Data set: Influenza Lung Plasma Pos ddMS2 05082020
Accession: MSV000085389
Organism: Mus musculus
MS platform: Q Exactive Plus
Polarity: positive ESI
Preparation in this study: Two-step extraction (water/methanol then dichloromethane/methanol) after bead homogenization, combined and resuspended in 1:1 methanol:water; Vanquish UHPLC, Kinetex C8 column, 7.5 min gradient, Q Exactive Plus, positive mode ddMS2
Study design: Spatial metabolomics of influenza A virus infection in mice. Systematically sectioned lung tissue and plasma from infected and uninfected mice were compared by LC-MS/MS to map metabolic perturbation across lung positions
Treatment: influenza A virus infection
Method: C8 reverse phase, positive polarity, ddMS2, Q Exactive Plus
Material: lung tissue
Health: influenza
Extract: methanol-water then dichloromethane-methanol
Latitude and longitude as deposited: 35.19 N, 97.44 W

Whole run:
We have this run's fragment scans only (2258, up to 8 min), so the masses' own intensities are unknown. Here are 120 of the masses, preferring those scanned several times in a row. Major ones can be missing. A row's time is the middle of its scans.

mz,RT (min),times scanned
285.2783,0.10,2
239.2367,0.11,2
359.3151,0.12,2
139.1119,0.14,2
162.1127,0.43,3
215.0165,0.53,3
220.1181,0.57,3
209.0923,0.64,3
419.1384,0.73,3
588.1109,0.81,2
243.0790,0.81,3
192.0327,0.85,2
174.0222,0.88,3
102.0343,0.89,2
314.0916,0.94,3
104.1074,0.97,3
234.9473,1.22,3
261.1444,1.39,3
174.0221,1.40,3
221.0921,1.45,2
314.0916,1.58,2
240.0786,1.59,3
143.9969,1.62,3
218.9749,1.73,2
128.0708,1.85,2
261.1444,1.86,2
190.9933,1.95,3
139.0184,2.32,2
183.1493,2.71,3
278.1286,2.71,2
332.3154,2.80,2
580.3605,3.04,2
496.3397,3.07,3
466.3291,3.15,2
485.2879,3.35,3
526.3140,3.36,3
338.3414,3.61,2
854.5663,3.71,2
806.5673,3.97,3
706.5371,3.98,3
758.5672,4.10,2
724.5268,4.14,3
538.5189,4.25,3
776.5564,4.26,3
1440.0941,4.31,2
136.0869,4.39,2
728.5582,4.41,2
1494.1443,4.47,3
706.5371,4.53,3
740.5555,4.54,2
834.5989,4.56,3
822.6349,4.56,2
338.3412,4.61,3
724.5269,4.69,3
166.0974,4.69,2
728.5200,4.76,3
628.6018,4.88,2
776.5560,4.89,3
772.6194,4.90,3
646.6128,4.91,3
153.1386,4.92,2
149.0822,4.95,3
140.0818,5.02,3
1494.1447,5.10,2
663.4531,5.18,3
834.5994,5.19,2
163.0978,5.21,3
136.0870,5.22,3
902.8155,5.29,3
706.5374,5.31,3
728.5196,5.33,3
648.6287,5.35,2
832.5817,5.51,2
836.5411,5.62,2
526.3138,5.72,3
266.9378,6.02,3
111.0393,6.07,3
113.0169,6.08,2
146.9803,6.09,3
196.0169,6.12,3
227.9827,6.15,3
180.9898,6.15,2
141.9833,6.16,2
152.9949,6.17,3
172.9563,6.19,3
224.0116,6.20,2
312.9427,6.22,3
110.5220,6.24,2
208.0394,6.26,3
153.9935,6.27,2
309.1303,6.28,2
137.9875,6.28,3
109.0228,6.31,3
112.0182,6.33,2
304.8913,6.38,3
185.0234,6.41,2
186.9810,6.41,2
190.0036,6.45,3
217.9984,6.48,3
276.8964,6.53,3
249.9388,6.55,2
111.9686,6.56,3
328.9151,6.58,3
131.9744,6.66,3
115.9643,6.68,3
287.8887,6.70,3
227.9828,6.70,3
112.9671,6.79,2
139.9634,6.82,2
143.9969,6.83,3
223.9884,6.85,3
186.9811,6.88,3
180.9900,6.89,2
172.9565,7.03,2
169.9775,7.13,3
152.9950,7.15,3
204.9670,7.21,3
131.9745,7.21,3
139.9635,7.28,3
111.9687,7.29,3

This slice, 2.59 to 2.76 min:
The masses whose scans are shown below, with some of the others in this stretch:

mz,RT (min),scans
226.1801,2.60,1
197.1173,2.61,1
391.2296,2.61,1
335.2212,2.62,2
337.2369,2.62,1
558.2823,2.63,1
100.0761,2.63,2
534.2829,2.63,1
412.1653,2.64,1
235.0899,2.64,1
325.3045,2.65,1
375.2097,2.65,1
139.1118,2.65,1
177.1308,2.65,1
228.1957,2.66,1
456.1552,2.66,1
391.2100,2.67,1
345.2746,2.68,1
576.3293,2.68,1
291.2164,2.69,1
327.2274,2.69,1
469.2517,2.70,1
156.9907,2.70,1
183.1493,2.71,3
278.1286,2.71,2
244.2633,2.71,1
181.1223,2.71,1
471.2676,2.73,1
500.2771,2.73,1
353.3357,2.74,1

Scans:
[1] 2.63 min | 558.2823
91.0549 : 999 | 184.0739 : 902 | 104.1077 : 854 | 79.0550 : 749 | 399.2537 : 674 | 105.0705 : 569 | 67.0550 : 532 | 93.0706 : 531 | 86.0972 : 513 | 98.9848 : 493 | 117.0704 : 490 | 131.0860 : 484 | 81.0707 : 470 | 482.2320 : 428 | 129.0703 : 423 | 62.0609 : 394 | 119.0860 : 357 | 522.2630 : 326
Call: Losses from the precursor: 2 H2O to 522.2630. Ranked ion formulas (unconfirmed): C27H45NO9P+ 0.80. If right, neutral C27H44NO9P, [M+H]+. If C27H45NO9P+: assigned ions: 522.2630 C27H41NO7P+, 482.2320 C24H37NO7P+, 184.0739 C5H15NO4P+, 131.0860 C10H11+, 129.0703 C10H9+, 119.0860 C9H11+, 117.0704 C9H9+, 105.0705 C8H9+, 104.1077 C5H14NO+, 98.9848 H4O4P+, 93.0706 C7H9+, 91.0549 C7H7+, 86.0972 C5H12N+, 81.0707 C6H9+, 79.0550 C6H7+, 67.0550 C5H7+, 62.0609 C2H8NO+. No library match.

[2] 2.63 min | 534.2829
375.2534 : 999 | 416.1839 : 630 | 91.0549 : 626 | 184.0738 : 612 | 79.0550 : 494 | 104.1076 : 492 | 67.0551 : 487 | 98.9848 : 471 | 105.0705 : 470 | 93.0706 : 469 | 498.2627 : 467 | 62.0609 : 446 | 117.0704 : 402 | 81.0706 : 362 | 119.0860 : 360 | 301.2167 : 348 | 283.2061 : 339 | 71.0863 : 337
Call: Ion formula probably C25H45NO9P+.
Peaks: 62.0609 C2H8NO+; 67.0551 C5H7+; 71.0863 C5H11+; 79.0550 C6H7+; 81.0706 C6H9+; 91.0549 C7H7+; 93.0706 C7H9+; 98.9848 H4O4P+; 104.1076 C5H14NO+; 105.0705 C8H9+; 117.0704 C9H9+; 119.0860 C9H11+; 184.0738 C5H15NO4P+; 301.2167 C20H29O2+; 375.2534 C23H35O4+; 416.1839 C19H31NO7P+ (C6H14O2 lost); 498.2627 C25H41NO7P+ (2 H2O lost)

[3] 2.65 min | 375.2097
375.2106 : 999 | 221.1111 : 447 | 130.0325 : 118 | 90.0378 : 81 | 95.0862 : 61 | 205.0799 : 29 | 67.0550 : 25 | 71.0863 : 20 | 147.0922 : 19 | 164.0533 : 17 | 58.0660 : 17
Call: Ranked ion formulas (unconfirmed): C21H31N2O2S+ 0.83. If right, neutral C21H30N2O2S, [M+H]+. If C21H31N2O2S+: assigned product ions: 221.1111 C12H17N2S+, 205.0799 C11H13N2S+, 147.0922 C9H11N2+, 130.0325 C5H8NOS+, 95.0862 C7H11+, 90.0378 C3H8NS+, 71.0863 C5H11+, 67.0550 C5H7+. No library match.

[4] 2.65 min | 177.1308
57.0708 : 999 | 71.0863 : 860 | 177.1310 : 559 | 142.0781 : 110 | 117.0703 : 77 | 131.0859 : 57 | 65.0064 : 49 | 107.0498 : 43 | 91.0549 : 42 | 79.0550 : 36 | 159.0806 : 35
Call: Likely formula C9H20OS ([M+H]+, ion C9H21OS+).
Peaks: 57.0708 C4H9+ (C5H12OS lost); 65.0064 CH5OS+ (C8H16 lost); 71.0863 C5H11+ (C4H10OS lost); 177.1310 C9H21OS+ (precursor)

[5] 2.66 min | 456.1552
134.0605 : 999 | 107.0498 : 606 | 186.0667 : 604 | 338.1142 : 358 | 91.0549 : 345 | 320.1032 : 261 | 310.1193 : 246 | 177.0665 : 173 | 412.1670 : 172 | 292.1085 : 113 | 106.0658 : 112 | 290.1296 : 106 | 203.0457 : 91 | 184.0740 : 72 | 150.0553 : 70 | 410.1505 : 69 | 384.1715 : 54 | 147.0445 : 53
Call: Ion formula probably C26H22N3O5+.
Peaks: 91.0549 C7H7+; 106.0658 C7H8N+; 107.0498 C7H7O+; 134.0605 C8H8NO+; 147.0445 C9H7O2+; 150.0553 C8H8NO2+; 177.0665 C9H9N2O2+; 186.0667 C10H8N3O+; 203.0457 C10H7N2O3+; 290.1296 C18H16N3O+ (C8H6O4 lost); 292.1085 C17H14N3O2+ (C9H8O3 lost); 310.1193 C17H16N3O3+ (C9H6O2 lost); 320.1032 C18H14N3O3+ (C8H8O2 lost); 338.1142 C18H16N3O4+ (C8H6O lost); 384.1715 C24H22N3O2+ (C2O3 lost); 410.1505 C25H20N3O3+ (CH2O2 lost); 412.1670 C25H22N3O3+ (CO2 lost)
Candidates for C26H21N3O5 [M+H]+, with the chance of each: coelenterazine dioxetanone, O=C1OOC1(Cc1ccc(O)cc1)Nc1ncc(-c2ccc(O)cc2)nc1Cc1ccccc1: 29%; not listed: 71%

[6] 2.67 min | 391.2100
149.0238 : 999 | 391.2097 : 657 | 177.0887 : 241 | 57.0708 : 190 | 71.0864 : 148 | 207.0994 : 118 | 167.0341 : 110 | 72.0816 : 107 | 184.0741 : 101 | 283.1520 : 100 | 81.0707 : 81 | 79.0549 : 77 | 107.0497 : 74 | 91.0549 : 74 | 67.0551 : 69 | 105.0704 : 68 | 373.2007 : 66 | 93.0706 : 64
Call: Ion formula probably C20H32NaO6+.
Peaks: 57.0708 C4H9+; 67.0551 C5H7+; 71.0864 C5H11+; 79.0549 C6H7+; 81.0707 C6H9+; 91.0549 C7H7+; 93.0706 C7H9+; 105.0704 C8H9+; 107.0497 C7H7O+; 149.0238 C8H5O3+; 167.0341 C8H7O4+; 177.0887 C9H14NaO2+; 207.0994 C10H16NaO3+ (C10H16O3 lost); 283.1520 C13H24NaO5+ (C7H8O lost); 373.2007 C20H30NaO5+ (H2O lost); 391.2097 C20H32NaO6+ (precursor)

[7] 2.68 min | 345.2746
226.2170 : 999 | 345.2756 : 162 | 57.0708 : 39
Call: Likely formula C18H36N2O4 ([M+H]+, ion C18H37N2O4+).
Peaks: 226.2170 C14H28NO+ (C4H9NO3 lost); 345.2756 C18H37N2O4+ (precursor)
Candidates for C18H36N2O4 [M+H]+, with the chance of each: CCCCCCCCCCCC(=O)NCCN(CCO)CC(=O)O: 42%; CCCCCCCCCCCC(=O)NCCN(CC(=O)O)C(C)O: 3%; not listed: 55%

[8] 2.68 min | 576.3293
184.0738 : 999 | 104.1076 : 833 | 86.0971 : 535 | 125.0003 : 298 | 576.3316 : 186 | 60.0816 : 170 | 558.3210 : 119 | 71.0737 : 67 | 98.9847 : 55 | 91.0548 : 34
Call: Likely formula C28H50NO9P ([M+H]+, ion C28H51NO9P+).
Peaks: 60.0816 C3H10N+; 86.0971 C5H12N+; 98.9847 H4O4P+; 104.1076 C5H14NO+; 125.0003 C2H6O4P+; 184.0738 C5H15NO4P+; 558.3210 C28H49NO8P+ (H2O lost); 576.3316 C28H51NO9P+ (precursor)

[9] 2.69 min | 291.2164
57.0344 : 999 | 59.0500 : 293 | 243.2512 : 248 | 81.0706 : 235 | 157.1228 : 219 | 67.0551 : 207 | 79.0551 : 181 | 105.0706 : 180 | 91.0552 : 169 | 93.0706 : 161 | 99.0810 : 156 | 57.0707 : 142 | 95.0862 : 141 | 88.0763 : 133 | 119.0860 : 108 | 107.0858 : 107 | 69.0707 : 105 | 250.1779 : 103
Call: Likely formula C15H30O5 ([M+H]+, ion C15H31O5+).
Peaks: 57.0344 C3H5O+; 57.0707 C4H9+; 59.0500 C3H7O+; 67.0551 C5H7+; 69.0707 C5H9+; 79.0551 C6H7+; 81.0706 C6H9+; 91.0552 C7H7+; 93.0706 C7H9+; 95.0862 C7H11+; 99.0810 C6H11O+ (C9H20O4 lost); 105.0706 C8H9+; 107.0858 C8H11+; 119.0860 C9H11+; 157.1228 C9H17O2+ (C6H14O3 lost)
Candidates for C15H30O5 [M+H]+, with the chance of each: C=CCOCC(C)OCC(C)OCC(C)OCC(C)O: 38%; 2-[2-[2-(2-prop-2-enoxypropoxy)propoxy]propoxy]propan-1-ol, C=CCOC(C)COC(C)COC(C)COC(C)CO: 23%; C=CCOCC(CC)(CO)COCC(CC)(CO)CO: 3%; not listed: 36%

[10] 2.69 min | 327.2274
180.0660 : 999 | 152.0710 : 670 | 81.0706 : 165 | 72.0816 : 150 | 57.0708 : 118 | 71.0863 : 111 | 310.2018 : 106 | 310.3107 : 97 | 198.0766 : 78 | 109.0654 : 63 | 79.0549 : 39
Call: Likely formula C17H27NO4 ([M+NH4]+, ion C17H31N2O4+).
Peaks: 57.0708 C4H9+; 71.0863 C5H11+; 72.0816 C4H10N+; 81.0706 C6H9+; 109.0654 C7H9O+; 152.0710 C8H10NO2+ (C9H21NO2 lost); 198.0766 C9H12NO4+ (C8H19N lost); 310.2018 C17H28NO4+ (NH3 lost)

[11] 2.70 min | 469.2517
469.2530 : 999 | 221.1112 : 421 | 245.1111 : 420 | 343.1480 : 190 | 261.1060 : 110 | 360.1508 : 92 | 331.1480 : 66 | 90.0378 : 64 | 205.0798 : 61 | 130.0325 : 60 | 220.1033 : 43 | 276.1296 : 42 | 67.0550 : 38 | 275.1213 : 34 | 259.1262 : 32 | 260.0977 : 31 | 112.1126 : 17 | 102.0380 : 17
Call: By mass alone: 67.0550 C5H7+. Ranked ion formulas (unconfirmed): C27H37N2O3S+ 0.50. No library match.

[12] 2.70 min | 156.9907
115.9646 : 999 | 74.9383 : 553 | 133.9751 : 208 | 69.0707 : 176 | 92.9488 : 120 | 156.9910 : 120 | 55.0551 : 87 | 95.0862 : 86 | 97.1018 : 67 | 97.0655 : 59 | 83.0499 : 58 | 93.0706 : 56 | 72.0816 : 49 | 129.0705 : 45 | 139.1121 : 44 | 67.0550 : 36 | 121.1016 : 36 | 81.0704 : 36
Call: Likely inorganic or metal-containing ion.

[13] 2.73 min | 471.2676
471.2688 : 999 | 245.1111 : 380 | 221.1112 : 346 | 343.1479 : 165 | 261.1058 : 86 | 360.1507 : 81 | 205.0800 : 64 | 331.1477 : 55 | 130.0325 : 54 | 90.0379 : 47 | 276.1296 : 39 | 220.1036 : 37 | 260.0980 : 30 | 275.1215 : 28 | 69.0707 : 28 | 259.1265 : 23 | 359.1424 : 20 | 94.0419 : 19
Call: By mass alone: 69.0707 C5H9+. Ranked ion formulas (unconfirmed): C27H39N2O3S+ 0.26. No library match.

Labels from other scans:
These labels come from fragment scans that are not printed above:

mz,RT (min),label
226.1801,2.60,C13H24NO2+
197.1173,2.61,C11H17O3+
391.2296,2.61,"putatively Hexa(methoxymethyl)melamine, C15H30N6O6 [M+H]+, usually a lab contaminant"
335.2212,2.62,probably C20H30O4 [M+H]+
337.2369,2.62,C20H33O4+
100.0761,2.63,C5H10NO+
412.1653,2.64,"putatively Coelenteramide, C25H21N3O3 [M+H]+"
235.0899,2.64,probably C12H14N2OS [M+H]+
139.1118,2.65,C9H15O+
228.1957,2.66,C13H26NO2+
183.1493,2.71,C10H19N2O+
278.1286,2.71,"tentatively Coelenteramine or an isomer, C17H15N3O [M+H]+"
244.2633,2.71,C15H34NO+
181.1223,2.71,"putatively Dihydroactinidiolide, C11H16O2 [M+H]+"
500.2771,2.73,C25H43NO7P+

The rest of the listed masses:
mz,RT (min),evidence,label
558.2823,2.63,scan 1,not assigned
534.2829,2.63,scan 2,tentatively C25H45NO9P+
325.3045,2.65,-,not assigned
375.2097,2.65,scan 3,not assigned
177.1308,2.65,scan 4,probably C9H20OS [M+H]+
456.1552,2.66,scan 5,tentatively C26H22N3O5+
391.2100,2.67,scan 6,tentatively C20H32NaO6+
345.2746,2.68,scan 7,probably C18H36N2O4 [M+H]+
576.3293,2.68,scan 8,probably C28H50NO9P [M+H]+
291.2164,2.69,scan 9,probably C15H30O5 [M+H]+
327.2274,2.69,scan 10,probably C17H27NO4 [M+NH4]+
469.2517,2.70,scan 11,not assigned
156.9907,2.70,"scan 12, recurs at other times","probably an inorganic or metal-containing ion (perhaps background, or a peak's tail)"
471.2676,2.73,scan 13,not assigned
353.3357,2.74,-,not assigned